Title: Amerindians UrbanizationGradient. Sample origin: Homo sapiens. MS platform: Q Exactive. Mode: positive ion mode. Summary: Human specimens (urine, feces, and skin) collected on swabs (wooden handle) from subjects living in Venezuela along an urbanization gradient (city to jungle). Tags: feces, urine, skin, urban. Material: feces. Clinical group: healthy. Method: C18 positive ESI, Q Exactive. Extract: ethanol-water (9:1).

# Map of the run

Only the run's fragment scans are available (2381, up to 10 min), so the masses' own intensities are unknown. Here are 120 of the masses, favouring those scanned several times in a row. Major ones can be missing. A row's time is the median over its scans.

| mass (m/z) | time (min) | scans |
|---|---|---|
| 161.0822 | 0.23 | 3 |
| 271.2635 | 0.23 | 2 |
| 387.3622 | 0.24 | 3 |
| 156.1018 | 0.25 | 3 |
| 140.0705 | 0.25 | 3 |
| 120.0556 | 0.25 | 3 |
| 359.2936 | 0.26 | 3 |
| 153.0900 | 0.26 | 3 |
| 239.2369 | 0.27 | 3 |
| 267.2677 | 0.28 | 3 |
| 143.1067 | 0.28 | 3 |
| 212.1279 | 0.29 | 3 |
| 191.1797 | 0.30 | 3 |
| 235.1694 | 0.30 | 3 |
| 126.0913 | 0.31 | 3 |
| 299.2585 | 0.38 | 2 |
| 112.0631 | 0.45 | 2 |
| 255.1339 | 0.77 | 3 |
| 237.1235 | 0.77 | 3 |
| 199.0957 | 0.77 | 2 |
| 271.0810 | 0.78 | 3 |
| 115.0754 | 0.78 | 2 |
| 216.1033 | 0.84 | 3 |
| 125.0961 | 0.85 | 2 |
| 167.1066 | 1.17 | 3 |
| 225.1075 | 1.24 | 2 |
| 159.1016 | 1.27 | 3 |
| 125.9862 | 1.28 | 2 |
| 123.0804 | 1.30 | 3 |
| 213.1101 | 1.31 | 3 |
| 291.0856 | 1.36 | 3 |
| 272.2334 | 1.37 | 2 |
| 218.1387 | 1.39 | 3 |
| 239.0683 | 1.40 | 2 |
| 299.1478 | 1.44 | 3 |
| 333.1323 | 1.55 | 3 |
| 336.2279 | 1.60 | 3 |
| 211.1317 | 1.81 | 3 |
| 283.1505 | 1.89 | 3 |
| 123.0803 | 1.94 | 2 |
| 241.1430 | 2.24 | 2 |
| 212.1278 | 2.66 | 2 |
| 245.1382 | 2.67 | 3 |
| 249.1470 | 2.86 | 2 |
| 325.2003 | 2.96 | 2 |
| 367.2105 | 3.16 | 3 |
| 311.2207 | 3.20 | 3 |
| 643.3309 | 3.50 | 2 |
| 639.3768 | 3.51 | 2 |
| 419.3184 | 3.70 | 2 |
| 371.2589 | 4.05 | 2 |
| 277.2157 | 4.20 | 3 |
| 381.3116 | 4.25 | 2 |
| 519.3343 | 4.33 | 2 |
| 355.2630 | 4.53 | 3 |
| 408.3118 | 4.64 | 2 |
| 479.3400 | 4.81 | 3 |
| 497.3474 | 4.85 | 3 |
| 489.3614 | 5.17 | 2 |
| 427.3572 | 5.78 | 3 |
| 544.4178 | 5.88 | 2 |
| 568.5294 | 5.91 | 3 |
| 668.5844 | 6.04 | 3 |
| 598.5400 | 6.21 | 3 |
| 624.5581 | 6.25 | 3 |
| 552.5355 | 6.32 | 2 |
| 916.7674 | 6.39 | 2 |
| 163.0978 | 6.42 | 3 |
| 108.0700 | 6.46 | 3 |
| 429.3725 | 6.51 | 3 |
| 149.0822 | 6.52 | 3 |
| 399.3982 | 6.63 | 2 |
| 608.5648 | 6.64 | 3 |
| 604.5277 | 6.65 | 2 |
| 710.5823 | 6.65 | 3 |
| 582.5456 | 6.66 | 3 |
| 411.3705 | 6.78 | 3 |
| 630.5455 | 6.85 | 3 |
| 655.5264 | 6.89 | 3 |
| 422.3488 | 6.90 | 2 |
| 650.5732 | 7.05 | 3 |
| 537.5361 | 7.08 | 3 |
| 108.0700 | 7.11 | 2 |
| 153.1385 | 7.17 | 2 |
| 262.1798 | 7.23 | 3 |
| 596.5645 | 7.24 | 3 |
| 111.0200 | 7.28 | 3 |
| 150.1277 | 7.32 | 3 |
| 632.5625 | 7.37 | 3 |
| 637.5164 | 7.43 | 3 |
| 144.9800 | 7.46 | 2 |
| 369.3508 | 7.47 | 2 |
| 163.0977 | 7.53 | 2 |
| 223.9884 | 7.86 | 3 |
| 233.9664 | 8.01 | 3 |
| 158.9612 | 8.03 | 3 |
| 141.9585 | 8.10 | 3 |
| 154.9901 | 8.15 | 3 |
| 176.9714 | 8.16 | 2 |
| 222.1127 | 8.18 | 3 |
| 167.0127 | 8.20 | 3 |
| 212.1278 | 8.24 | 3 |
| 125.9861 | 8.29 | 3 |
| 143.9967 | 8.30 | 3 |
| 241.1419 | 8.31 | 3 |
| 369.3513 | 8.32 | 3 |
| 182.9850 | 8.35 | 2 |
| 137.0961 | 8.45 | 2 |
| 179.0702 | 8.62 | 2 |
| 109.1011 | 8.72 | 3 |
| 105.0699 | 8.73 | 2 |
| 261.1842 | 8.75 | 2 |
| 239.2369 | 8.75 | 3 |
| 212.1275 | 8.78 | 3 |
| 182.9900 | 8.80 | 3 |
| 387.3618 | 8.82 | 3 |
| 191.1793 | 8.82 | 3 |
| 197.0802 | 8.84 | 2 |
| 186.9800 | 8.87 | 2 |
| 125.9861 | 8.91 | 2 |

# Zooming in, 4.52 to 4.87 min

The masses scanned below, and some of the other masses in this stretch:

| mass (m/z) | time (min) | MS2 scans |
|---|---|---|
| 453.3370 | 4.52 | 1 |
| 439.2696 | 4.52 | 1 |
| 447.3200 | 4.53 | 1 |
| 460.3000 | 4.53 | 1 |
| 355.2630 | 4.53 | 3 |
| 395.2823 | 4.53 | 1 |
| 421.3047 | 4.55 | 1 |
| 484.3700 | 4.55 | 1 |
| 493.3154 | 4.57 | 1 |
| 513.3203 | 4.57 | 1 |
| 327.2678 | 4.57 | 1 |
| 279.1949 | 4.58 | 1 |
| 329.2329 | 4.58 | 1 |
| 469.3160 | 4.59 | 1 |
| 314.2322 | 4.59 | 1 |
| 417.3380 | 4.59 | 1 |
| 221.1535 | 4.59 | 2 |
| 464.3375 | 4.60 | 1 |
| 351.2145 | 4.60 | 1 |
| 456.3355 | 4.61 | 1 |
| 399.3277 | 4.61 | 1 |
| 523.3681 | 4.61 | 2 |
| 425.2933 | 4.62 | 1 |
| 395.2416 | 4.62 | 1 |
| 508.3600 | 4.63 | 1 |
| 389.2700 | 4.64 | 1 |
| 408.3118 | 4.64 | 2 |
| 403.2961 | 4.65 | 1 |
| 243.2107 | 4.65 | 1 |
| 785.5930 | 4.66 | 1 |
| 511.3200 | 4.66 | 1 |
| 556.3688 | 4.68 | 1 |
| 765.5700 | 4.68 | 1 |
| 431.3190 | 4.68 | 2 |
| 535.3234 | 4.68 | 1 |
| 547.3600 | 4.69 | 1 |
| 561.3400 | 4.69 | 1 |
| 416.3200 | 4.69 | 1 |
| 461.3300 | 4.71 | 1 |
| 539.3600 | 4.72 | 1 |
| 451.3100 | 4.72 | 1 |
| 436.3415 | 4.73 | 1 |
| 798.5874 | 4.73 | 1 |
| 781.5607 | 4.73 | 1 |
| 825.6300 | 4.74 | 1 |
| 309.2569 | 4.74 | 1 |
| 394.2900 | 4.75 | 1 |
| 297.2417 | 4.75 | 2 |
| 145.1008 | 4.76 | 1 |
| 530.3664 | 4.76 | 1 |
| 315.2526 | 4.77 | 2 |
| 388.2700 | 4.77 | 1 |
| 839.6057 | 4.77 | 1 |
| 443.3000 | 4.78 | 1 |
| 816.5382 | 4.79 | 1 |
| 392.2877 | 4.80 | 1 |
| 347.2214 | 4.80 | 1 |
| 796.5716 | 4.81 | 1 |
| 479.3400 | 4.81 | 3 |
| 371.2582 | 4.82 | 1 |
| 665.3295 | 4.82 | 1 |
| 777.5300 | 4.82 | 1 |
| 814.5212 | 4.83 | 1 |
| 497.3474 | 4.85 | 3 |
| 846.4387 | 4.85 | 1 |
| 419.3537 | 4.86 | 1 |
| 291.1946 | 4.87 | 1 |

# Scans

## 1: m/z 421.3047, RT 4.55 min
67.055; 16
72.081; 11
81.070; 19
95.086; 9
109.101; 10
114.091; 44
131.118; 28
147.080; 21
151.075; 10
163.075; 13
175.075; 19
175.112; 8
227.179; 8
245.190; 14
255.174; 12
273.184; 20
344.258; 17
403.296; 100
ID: Ion C24H41N2O4+, likely [M+H]+ of C24H40N2O4; structure open.
Fragment ions:
- 67.055 C5H7+
- 72.081 C4H10N+
- 81.070 C6H9+
- 95.086 C7H11+
- 109.101 C8H13+
- 114.091 C6H12NO+
- 131.118 C6H15N2O+
- 147.080 C10H11O+
- 151.075 C9H11O2+
- 163.075 C10H11O2+
- 175.075 C11H11O2+
- 175.112 C12H15O+
- 227.179 C17H23+
- 245.190 C17H25O+
- 273.184 C18H25O2+
- 344.258 C22H34NO2+ (C2H7NO2 lost)
- 403.296 C24H39N2O3+ (H2O lost)

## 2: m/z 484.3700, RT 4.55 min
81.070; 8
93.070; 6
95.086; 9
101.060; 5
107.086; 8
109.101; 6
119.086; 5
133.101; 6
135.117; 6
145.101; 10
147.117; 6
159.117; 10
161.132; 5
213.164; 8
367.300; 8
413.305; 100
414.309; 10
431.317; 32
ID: Small ions: 161.132 C12H17+, 159.117 C12H15+, 147.117 C11H15+, 145.101 C11H13+, 119.086 C9H11+, 109.101 C8H13+, 107.086 C8H11+, 95.086 C7H11+, 93.070 C7H9+, 81.070 C6H9+.

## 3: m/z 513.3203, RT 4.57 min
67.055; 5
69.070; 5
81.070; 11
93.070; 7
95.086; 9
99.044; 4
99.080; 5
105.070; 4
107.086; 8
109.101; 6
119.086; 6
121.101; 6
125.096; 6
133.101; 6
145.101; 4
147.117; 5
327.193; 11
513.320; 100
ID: Ion formula probably C29H46NaO6+. Another ion of the same compound would help confirm this.
Fragment ions:
- 67.055 C5H7+
- 69.070 C5H9+
- 81.070 C6H9+
- 93.070 C7H9+
- 95.086 C7H11+
- 99.044 C5H7O2+
- 99.080 C6H11O+
- 105.070 C8H9+
- 107.086 C8H11+
- 109.101 C8H13+
- 119.086 C9H11+
- 125.096 C8H13O+
- 145.101 C11H13+
- 147.117 C11H15+
- 327.193 C19H28NaO3+
- 513.320 precursor

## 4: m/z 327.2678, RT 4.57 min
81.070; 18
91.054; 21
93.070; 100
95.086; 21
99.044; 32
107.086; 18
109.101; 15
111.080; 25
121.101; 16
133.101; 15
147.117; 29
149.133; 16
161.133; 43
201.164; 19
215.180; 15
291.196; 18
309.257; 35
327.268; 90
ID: Ion formula probably C23H35O+.
Fragment ions:
- 81.070 C6H9+
- 91.054 C7H7+
- 93.070 C7H9+
- 95.086 C7H11+
- 107.086 C8H11+
- 109.101 C8H13+
- 111.080 C7H11O+
- 147.117 C11H15+
- 149.133 C11H17+
- 161.133 C12H17+
- 201.164 C15H21+
- 215.180 C16H23+
- 309.257 C23H33+ (H2O lost)
- 327.268 precursor

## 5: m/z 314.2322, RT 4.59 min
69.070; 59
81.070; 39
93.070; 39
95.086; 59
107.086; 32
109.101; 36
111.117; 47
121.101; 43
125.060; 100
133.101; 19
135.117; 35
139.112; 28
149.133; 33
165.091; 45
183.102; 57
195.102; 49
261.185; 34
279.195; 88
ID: Ion formula probably C17H32NO4+.
Fragment ions:
- 69.070 C5H9+
- 81.070 C6H9+
- 93.070 C7H9+
- 95.086 C7H11+
- 107.086 C8H11+
- 109.101 C8H13+
- 111.117 C8H15+
- 125.060 C7H9O2+
- 139.112 C9H15O+
- 149.133 C11H17+
- 165.091 C10H13O2+
- 183.102 C10H15O3+
- 261.185 C17H25O2+ (2 H2O + NH3 lost)
- 279.195 C17H27O3+ (H2O + NH3 lost)

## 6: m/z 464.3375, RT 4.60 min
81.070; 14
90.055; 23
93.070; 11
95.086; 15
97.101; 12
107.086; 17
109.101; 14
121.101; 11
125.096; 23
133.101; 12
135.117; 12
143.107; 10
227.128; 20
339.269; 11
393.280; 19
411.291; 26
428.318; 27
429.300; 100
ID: Tentatively Ala-DCA, CC(NC(=O)CCC(C)C1CCC2C3CCC4CC(O)CCC4(C)C3CC(O)C12C)C(=O)O or a related isomer (C27H45NO5, [M+H]+).
Fragment ions:
- 81.070 C6H9+
- 90.055 C3H8NO2+
- 93.070 C7H9+
- 95.086 C7H11+
- 97.101 C7H13+
- 107.086 C8H11+
- 109.101 C8H13+
- 125.096 C8H13O+
- 143.107 C8H15O2+
- 227.128 C12H19O4+
- 339.269 C24H35O+
- 393.280 C27H37O2+
- 411.291 C27H39O3+ (2 H2O + NH3 lost)
- 428.318 C27H42NO3+ (2 H2O lost)
- 429.300 C27H41O4+ (H2O + NH3 lost)

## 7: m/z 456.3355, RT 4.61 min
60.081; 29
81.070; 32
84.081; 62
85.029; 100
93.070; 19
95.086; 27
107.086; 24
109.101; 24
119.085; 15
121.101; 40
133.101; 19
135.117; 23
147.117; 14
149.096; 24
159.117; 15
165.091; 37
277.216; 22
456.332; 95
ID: Small ions: 159.117 C12H15+, 147.117 C11H15+, 119.085 C9H11+, 109.101 C8H13+, 107.086 C8H11+, 95.086 C7H11+, 93.070 C7H9+, 85.029 C4H5O2+, 84.081 C5H10N+, 81.070 C6H9+, 60.081 C3H10N+.

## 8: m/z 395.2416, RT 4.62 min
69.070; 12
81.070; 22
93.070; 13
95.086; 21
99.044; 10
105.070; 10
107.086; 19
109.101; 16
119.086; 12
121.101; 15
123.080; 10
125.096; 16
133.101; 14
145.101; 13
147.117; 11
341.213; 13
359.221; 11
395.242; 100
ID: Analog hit: 5-[5-(acetyloxymethyl)-1,2,4a-trimethyl-7-oxo-3,4,8,8a-tetrahydro-2H-naphthalen-1-yl]-3-methylpentanoic acid | CC(=O)OCC1=CC(=O)CC2C1(C)CCC(C)C2(C)CCC(C)CC(=O)O | [M+H]+ | delta +15.9949 | +O. (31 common, 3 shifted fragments) So [M+H]+ of C22H34O6. The link is tentative.
Fragment ions:
- 69.070 C5H9+
- 81.070 C6H9+
- 93.070 C7H9+
- 95.086 C7H11+
- 99.044 C5H7O2+
- 105.070 C8H9+
- 107.086 C8H11+
- 109.101 C8H13+
- 119.086 C9H11+
- 123.080 C8H11O+
- 125.096 C8H13O+
- 145.101 C11H13+
- 147.117 C11H15+
- 395.242 precursor

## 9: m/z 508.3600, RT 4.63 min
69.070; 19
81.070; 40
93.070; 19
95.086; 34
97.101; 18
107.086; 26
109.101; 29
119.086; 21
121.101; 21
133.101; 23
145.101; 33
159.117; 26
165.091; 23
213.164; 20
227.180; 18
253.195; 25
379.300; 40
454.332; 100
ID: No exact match. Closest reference: a known compound, CC(CCCNCC(=O)O)C1CCC2C3C(O)CC4CC(O)CCC4(C)C3CC(O)C12C ([M+H]+ 452.3370), shifted by +56.0262 (+C3H4O). 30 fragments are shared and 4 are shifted. Formula C29H49NO6, [M+H]+. The link is tentative.
Fragment ions:
- 69.070 C5H9+
- 81.070 C6H9+
- 93.070 C7H9+
- 95.086 C7H11+
- 107.086 C8H11+
- 109.101 C8H13+
- 119.086 C9H11+
- 145.101 C11H13+
- 159.117 C12H15+
- 213.164 C16H21+
- 227.180 C17H23+
- 253.195 C19H25+
- 379.300 C27H39O+
- 454.332 C29H44NO3+ (3 H2O lost)

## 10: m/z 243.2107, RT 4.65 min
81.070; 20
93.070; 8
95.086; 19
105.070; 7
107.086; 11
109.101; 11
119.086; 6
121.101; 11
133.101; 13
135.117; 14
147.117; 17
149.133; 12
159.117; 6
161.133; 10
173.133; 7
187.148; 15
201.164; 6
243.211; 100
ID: The ion is C18H27+.
Fragment ions:
- 81.070 C6H9+
- 93.070 C7H9+
- 95.086 C7H11+
- 105.070 C8H9+
- 107.086 C8H11+
- 109.101 C8H13+
- 119.086 C9H11+
- 147.117 C11H15+ (C7H12 lost)
- 149.133 C11H17+ (C7H10 lost)
- 159.117 C12H15+ (C6H12 lost)
- 161.133 C12H17+ (C6H10 lost)
- 173.133 C13H17+ (C5H10 lost)
- 187.148 C14H19+ (C4H8 lost)
- 201.164 C15H21+ (C3H6 lost)
- 243.211 precursor

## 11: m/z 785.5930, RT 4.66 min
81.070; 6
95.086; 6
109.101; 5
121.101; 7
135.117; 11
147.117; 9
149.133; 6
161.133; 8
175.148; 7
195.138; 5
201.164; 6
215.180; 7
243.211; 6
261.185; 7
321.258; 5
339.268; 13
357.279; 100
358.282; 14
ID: The ion is C48H81O8+.
Fragment ions:
- 81.070 C6H9+
- 95.086 C7H11+
- 109.101 C8H13+
- 147.117 C11H15+
- 149.133 C11H17+
- 161.133 C12H17+
- 175.148 C13H19+
- 195.138 C12H19O2+
- 201.164 C15H21+
- 215.180 C16H23+
- 243.211 C18H27+
- 261.185 C17H25O2+
- 321.258 C24H33+
- 339.268 C24H35O+
- 357.279 C24H37O2+

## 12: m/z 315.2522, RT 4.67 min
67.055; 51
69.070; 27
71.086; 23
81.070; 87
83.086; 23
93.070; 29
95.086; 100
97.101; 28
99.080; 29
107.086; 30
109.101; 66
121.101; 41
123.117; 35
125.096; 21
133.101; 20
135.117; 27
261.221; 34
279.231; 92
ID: A weak lead: FA 18:1;O2, C18H34O4, [M+H]+.
Fragment ions:
- 67.055 C5H7+
- 69.070 C5H9+
- 71.086 C5H11+
- 81.070 C6H9+
- 83.086 C6H11+
- 93.070 C7H9+
- 95.086 C7H11+
- 97.101 C7H13+
- 99.080 C6H11O+
- 107.086 C8H11+
- 109.101 C8H13+
- 123.117 C9H15+
- 125.096 C8H13O+
- 261.221 C18H29O+ (3 H2O lost)
- 279.231 C18H31O2+ (2 H2O lost)

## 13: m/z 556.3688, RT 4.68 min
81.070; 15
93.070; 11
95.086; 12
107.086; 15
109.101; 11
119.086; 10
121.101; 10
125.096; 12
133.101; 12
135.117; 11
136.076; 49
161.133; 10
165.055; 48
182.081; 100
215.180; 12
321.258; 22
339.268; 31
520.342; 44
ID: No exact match. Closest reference: (((7a,12b)-7,12-dihydroxy-24-oxocholan-24-yl)amino)ethanesulfonic acid, CC(CCC(=O)NCCS(=O)(=O)O)C1CCC2C3C(O)CC4CCCCC4(C)C3CC(O)C12C ([M+H]+ 500.3040), shifted by +56.0626 (+C4H8). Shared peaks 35, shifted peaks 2. That gives C30H53NO6S ([M+H]+). The scaffold is a hypothesis.
Fragment ions:
- 81.070 C6H9+
- 93.070 C7H9+
- 95.086 C7H11+
- 107.086 C8H11+
- 109.101 C8H13+
- 119.086 C9H11+
- 161.133 C12H17+
- 182.081 C9H12NO3+
- 215.180 C16H23+

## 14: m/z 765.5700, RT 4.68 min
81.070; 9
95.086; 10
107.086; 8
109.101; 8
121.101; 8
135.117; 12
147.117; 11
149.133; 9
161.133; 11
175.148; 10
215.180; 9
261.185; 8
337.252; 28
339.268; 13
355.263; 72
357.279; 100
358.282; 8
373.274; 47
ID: Small ions: 161.133 C12H17+, 149.133 C11H17+, 147.117 C11H15+, 109.101 C8H13+, 107.086 C8H11+, 95.086 C7H11+, 81.070 C6H9+.

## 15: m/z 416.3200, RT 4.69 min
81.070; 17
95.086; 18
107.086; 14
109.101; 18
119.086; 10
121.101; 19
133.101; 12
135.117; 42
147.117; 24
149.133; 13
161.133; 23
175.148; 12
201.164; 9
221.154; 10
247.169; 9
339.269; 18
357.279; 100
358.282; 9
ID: Small ions: 161.133 C12H17+, 149.133 C11H17+, 147.117 C11H15+, 119.086 C9H11+, 109.101 C8H13+, 107.086 C8H11+, 95.086 C7H11+, 81.070 C6H9+.

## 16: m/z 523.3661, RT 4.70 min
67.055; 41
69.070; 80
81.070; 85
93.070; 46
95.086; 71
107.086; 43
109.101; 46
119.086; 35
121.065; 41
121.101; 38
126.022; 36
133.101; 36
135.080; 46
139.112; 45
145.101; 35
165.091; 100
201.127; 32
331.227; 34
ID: Small ions: 145.101 C11H13+, 119.086 C9H11+, 109.101 C8H13+, 107.086 C8H11+, 95.086 C7H11+, 93.070 C7H9+, 81.070 C6H9+, 69.070 C5H9+, 67.055 C5H7+.

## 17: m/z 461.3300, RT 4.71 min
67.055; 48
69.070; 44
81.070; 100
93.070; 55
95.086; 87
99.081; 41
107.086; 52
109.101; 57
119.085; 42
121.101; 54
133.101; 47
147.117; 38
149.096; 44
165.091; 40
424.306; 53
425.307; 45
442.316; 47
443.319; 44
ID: The ion is C28H45O5+.
Fragment ions:
- 67.055 C5H7+
- 69.070 C5H9+
- 81.070 C6H9+
- 93.070 C7H9+
- 95.086 C7H11+
- 99.081 C6H11O+
- 107.086 C8H11+
- 109.101 C8H13+
- 119.085 C9H11+
- 147.117 C11H15+
- 149.096 C10H13O+
- 165.091 C10H13O2+
- 425.307 C28H41O3+ (2 H2O lost)

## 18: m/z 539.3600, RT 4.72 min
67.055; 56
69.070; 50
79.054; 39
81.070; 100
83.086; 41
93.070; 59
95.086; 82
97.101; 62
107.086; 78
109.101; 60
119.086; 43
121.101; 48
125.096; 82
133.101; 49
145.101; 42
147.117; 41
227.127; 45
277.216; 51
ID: Ion formula probably C30H51O8+.
Fragment ions:
- 67.055 C5H7+
- 69.070 C5H9+
- 79.054 C6H7+
- 81.070 C6H9+
- 83.086 C6H11+
- 93.070 C7H9+
- 95.086 C7H11+
- 97.101 C7H13+
- 107.086 C8H11+
- 109.101 C8H13+
- 119.086 C9H11+
- 125.096 C8H13O+
- 145.101 C11H13+
- 147.117 C11H15+
- 227.127 C12H19O4+
- 277.216 C18H29O2+

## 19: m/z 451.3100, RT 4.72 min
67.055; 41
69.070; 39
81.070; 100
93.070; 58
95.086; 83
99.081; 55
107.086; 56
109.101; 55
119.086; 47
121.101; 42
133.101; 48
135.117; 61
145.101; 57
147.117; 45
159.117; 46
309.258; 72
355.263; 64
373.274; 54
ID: Small ions: 159.117 C12H15+, 147.117 C11H15+, 145.101 C11H13+, 119.086 C9H11+, 109.101 C8H13+, 107.086 C8H11+, 95.086 C7H11+, 93.070 C7H9+, 81.070 C6H9+, 69.070 C5H9+, 67.055 C5H7+. Ranked ion formulas (unconfirmed): C24H43N4O2S+, score 0.09.

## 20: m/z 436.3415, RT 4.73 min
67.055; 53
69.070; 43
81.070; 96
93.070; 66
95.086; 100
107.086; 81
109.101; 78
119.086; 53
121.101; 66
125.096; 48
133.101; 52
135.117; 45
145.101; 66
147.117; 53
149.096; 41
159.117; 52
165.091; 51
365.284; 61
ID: The ion is C26H46NO4+. This scan alone may not settle the call.
Fragment ions:
- 67.055 C5H7+
- 69.070 C5H9+
- 81.070 C6H9+
- 93.070 C7H9+
- 95.086 C7H11+
- 107.086 C8H11+
- 109.101 C8H13+
- 119.086 C9H11+
- 125.096 C8H13O+
- 145.101 C11H13+
- 147.117 C11H15+
- 149.096 C10H13O+
- 159.117 C12H15+
- 165.091 C10H13O2+
- 365.284 C26H37O+

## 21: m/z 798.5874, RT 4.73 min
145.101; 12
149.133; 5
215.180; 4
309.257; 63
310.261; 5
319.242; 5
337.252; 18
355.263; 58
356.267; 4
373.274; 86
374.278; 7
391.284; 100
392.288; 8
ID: Likely 12-Ketolithocholic acid, CC(CCC(=O)O)C1CCC2C3CCC4CC(O)CCC4(C)C3CC(=O)C12C or a close isomer (C24H38O4, [2M+NH4]+). Class: Steroids and steroid derivatives. Another ion of the same compound would help confirm this.
Fragment ions:
- 145.101 C11H13+
- 149.133 C11H17+
- 215.180 C16H23+
- 309.257 C23H33+
- 319.242 C24H31+
- 337.252 C24H33O+
- 355.263 C24H35O2+
- 373.274 C24H37O3+
- 391.284 C24H39O4+

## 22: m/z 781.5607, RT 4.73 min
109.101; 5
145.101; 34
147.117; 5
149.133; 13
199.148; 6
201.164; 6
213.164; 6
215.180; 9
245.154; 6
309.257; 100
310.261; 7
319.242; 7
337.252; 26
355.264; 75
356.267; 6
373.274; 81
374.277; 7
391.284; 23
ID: Elutes with scan 21, and the two masses fit one molecule, C24H38O4, as [2M+NH4]+ there and [2M+H]+ here. That would make the ion C48H77O8+.
Fragment ions:
- 109.101 C8H13+
- 145.101 C11H13+
- 147.117 C11H15+
- 149.133 C11H17+
- 199.148 C15H19+
- 201.164 C15H21+
- 213.164 C16H21+
- 215.180 C16H23+
- 245.154 C16H21O2+
- 309.257 C23H33+
- 319.242 C24H31+
- 337.252 C24H33O+
- 355.264 C24H35O2+
- 373.274 C24H37O3+
- 391.284 C24H39O4+

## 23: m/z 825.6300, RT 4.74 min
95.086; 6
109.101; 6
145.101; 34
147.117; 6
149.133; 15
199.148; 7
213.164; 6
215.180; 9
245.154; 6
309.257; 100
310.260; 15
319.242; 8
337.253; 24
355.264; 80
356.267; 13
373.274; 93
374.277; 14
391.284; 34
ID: Small ions: 149.133 C11H17+, 147.117 C11H15+, 145.101 C11H13+, 109.101 C8H13+, 95.086 C7H11+.

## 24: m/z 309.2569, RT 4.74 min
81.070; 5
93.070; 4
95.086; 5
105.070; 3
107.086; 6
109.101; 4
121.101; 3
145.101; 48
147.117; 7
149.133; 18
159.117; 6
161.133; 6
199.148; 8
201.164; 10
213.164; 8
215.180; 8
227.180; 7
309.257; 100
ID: The ion is C23H33+. May be an in-source fragment.
Fragment ions:
- 81.070 C6H9+
- 93.070 C7H9+
- 95.086 C7H11+
- 105.070 C8H9+
- 107.086 C8H11+
- 109.101 C8H13+
- 145.101 C11H13+
- 147.117 C11H15+
- 149.133 C11H17+
- 159.117 C12H15+
- 161.133 C12H17+
- 199.148 C15H19+
- 201.164 C15H21+
- 213.164 C16H21+ (C7H12 lost)
- 215.180 C16H23+ (C7H10 lost)
- 227.180 C17H23+ (C6H10 lost)
- 309.257 precursor

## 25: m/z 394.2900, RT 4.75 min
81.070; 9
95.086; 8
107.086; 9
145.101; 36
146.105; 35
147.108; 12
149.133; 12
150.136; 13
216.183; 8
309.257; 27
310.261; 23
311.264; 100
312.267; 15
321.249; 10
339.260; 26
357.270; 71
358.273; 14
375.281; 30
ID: Small ions: 149.133 C11H17+, 145.101 C11H13+, 107.086 C8H11+, 95.086 C7H11+, 81.070 C6H9+.

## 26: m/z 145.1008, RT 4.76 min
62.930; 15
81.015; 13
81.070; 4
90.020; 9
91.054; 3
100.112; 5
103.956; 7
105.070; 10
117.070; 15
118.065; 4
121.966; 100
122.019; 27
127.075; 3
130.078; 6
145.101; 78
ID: The ion is C11H13+. This scan alone may not settle the call. Some main peaks are unassigned, so the spectrum may be mixed.

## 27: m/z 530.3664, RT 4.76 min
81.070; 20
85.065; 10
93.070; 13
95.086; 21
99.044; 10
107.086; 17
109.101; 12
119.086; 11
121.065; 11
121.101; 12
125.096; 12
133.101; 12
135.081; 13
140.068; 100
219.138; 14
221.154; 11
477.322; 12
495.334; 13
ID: Ion formula probably C28H52NO8+.
Fragment ions:
- 81.070 C6H9+
- 85.065 C5H9O+
- 93.070 C7H9+
- 95.086 C7H11+
- 99.044 C5H7O2+
- 107.086 C8H11+
- 109.101 C8H13+
- 119.086 C9H11+
- 121.065 C8H9O+
- 125.096 C8H13O+
- 135.081 C9H11O+
- 219.138 C14H19O2+
- 221.154 C14H21O2+
- 477.322 C28H45O6+ (2 H2O + NH3 lost)
- 495.334 C28H47O7+ (H2O + NH3 lost)

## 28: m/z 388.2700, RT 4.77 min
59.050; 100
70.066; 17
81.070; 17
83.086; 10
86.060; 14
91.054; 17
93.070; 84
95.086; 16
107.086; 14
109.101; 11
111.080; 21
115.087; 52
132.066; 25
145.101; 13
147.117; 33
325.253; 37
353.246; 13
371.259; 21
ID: Ion formula probably C20H38NO6+. This scan alone may not settle the call.
Fragment ions:
- 59.050 C3H7O+
- 81.070 C6H9+
- 83.086 C6H11+
- 91.054 C7H7+
- 93.070 C7H9+
- 95.086 C7H11+
- 107.086 C8H11+
- 109.101 C8H13+
- 111.080 C7H11O+
- 145.101 C11H13+
- 147.117 C11H15+

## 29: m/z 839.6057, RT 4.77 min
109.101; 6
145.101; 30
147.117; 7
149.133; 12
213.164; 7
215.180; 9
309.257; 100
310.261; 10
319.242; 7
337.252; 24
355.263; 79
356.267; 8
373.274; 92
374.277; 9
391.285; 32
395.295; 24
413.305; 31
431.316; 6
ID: Small ions: 149.133 C11H17+, 147.117 C11H15+, 145.101 C11H13+, 109.101 C8H13+.

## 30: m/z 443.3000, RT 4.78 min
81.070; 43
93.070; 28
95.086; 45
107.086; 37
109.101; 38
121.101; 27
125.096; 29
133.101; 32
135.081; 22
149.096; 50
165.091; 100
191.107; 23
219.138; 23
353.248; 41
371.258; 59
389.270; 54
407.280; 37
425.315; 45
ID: Mass differences fit 2 H2O to 407.280, 3 H2O to 389.270. Ranked ion formulas (unconfirmed): C24H43O7+, score 0.50. If right, neutral C24H42O7, [M+H]+. If C24H43O7+: fragments: 407.280 C24H39O5+, 389.270 C24H37O4+, 371.258 C24H35O3+, 353.248 C24H33O2+, 219.138 C14H19O2+, 191.107 C12H15O2+, 165.091 C10H13O2+, 149.096 C10H13O+, 135.081 C9H11O+, 125.096 C8H13O+, 109.101 C8H13+, 107.086 C8H11+, 95.086 C7H11+, 93.070 C7H9+, 81.070 C6H9+. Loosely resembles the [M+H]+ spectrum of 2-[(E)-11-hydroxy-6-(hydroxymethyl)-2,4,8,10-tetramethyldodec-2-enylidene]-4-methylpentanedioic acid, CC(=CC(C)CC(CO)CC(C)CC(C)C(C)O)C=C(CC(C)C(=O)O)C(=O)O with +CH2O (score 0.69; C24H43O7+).

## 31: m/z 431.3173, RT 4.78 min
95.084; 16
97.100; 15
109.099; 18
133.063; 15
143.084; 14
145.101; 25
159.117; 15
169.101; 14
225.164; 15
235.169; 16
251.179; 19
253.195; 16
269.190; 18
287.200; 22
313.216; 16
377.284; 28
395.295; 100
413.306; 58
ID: The ion is C27H43O4+.
Fragment ions:
- 145.101 C11H13+
- 159.117 C12H15+
- 169.101 C13H13+
- 225.164 C17H21+
- 235.169 C15H23O2+
- 253.195 C19H25+
- 269.190 C19H25O+
- 287.200 C19H27O2+
- 313.216 C21H29O2+
- 377.284 C27H37O+ (3 H2O lost)
- 395.295 C27H39O2+ (2 H2O lost)
- 413.306 C27H41O3+ (H2O lost)

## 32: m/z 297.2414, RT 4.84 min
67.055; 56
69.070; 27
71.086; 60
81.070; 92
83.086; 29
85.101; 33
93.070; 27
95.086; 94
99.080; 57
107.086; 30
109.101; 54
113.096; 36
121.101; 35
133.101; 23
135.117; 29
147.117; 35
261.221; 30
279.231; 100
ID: Appears at about the same time as scan 12, and together they fit one molecule, C18H34O4, as [M+H]+ there and [M+H-H2O]+ here. That would make the ion C18H33O3+.
Fragment ions:
- 67.055 C5H7+
- 69.070 C5H9+
- 71.086 C5H11+
- 81.070 C6H9+
- 83.086 C6H11+
- 85.101 C6H13+
- 93.070 C7H9+
- 95.086 C7H11+
- 99.080 C6H11O+
- 107.086 C8H11+
- 109.101 C8H13+
- 113.096 C7H13O+
- 147.117 C11H15+
- 261.221 C18H29O+ (2 H2O lost)
- 279.231 C18H31O2+ (H2O lost)

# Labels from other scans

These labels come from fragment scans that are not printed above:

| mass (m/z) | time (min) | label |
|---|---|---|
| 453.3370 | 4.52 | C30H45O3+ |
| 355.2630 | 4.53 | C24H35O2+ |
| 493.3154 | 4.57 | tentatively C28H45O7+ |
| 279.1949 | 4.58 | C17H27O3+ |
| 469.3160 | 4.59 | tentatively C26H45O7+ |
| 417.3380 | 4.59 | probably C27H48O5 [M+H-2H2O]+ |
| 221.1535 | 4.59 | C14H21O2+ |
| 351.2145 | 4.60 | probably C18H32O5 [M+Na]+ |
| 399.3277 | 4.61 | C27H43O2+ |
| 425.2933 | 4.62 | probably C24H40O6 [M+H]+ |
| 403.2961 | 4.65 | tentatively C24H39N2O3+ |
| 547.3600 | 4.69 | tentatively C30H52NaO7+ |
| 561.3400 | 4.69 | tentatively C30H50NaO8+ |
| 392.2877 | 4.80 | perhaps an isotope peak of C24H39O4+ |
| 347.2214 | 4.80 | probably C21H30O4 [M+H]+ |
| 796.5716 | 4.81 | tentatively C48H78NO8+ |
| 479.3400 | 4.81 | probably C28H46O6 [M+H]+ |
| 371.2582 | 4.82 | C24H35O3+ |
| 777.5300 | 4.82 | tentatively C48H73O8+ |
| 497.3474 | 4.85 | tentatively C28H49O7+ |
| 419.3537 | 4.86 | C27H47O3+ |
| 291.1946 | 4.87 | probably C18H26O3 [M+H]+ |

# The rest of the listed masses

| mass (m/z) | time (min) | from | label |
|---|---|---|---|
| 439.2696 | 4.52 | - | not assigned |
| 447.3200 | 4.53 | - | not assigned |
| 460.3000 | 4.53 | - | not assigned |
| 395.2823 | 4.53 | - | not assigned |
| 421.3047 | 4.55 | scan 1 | probably C24H40N2O4 [M+H]+ |
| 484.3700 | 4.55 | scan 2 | not assigned |
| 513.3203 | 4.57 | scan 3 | tentatively C29H46NaO6+ |
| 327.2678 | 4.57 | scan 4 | tentatively C23H35O+ |
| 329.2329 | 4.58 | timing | probably [M+H]+ of the molecule that gives 351.2145 (C18H32O5) |
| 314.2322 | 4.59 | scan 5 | tentatively C17H32NO4+ |
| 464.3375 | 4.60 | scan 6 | tentatively Ala-DCA or an isomer, C27H45NO5 [M+H]+ |
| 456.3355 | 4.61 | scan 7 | not assigned |
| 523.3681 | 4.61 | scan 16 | not assigned |
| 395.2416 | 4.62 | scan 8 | probably C22H34O6 [M+H]+ |
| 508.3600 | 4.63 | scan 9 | probably C29H49NO6 [M+H]+ |
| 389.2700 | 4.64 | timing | probably [M+H-2H2O]+ of the molecule that gives 425.2933 (C24H40O6) |
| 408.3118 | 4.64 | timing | probably [M+NH4]+ of the molecule that gives 798.5874 (likely 12-Ketolithocholic acid or an isomer) |
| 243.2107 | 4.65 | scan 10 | C18H27+ |
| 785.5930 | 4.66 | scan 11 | C48H81O8+ |
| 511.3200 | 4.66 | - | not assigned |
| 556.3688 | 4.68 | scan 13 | probably C30H53NO6S [M+H]+ |
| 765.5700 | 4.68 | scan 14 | not assigned |
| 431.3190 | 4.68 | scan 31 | C27H43O4+ |
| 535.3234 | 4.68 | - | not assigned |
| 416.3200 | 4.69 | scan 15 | not assigned |
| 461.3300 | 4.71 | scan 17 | C28H45O5+ |
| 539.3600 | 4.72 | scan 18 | tentatively C30H51O8+ |
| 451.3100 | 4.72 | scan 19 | not assigned |
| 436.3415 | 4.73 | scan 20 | probably C26H46NO4+ |
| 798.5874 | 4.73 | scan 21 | likely 12-Ketolithocholic acid or an isomer, C24H38O4 [2M+NH4]+ |
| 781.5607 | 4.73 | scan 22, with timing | probably [2M+H]+ of the molecule that gives 798.5874 (likely 12-Ketolithocholic acid or an isomer) |
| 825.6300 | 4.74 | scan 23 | not assigned |
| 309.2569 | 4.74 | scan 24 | probably C23H33+ |
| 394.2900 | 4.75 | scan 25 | not assigned |
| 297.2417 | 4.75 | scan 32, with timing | probably [M+H-H2O]+ of the molecule that gives 315.2526 (tentatively FA 18:1;O2) |
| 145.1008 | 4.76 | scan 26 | probably C11H13+ (the spectrum may be mixed) |
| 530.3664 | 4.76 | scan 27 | tentatively C28H52NO8+ |
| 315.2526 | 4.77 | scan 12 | tentatively FA 18:1;O2, C18H34O4 [M+H]+ |
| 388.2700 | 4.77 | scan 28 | tentatively C20H38NO6+ |
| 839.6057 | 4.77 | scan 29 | not assigned |
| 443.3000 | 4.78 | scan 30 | not assigned |
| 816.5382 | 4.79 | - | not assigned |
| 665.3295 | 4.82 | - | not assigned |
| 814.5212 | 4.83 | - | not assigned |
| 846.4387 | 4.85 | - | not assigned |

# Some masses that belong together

- At 4.60 min, 2 masses probably come from one molecule, C18H32O5: 351.2145 [M+Na]+ and 329.2329 [M+H]+.
- At 4.62 min, 2 masses probably come from one molecule, C24H40O6: 425.2933 [M+H]+ and 389.2700 [M+H-2H2O]+.
- At 4.73 min, 3 masses probably come from one molecule, likely 12-Ketolithocholic acid or an isomer (C24H38O4): 798.5874 [2M+NH4]+, 408.3118 [M+NH4]+ and 781.5607 [2M+H]+.
- At 4.77 min, 2 masses probably come from one molecule, tentatively FA 18:1;O2 (C18H34O4): 315.2526 [M+H]+ and 297.2417 [M+H-H2O]+.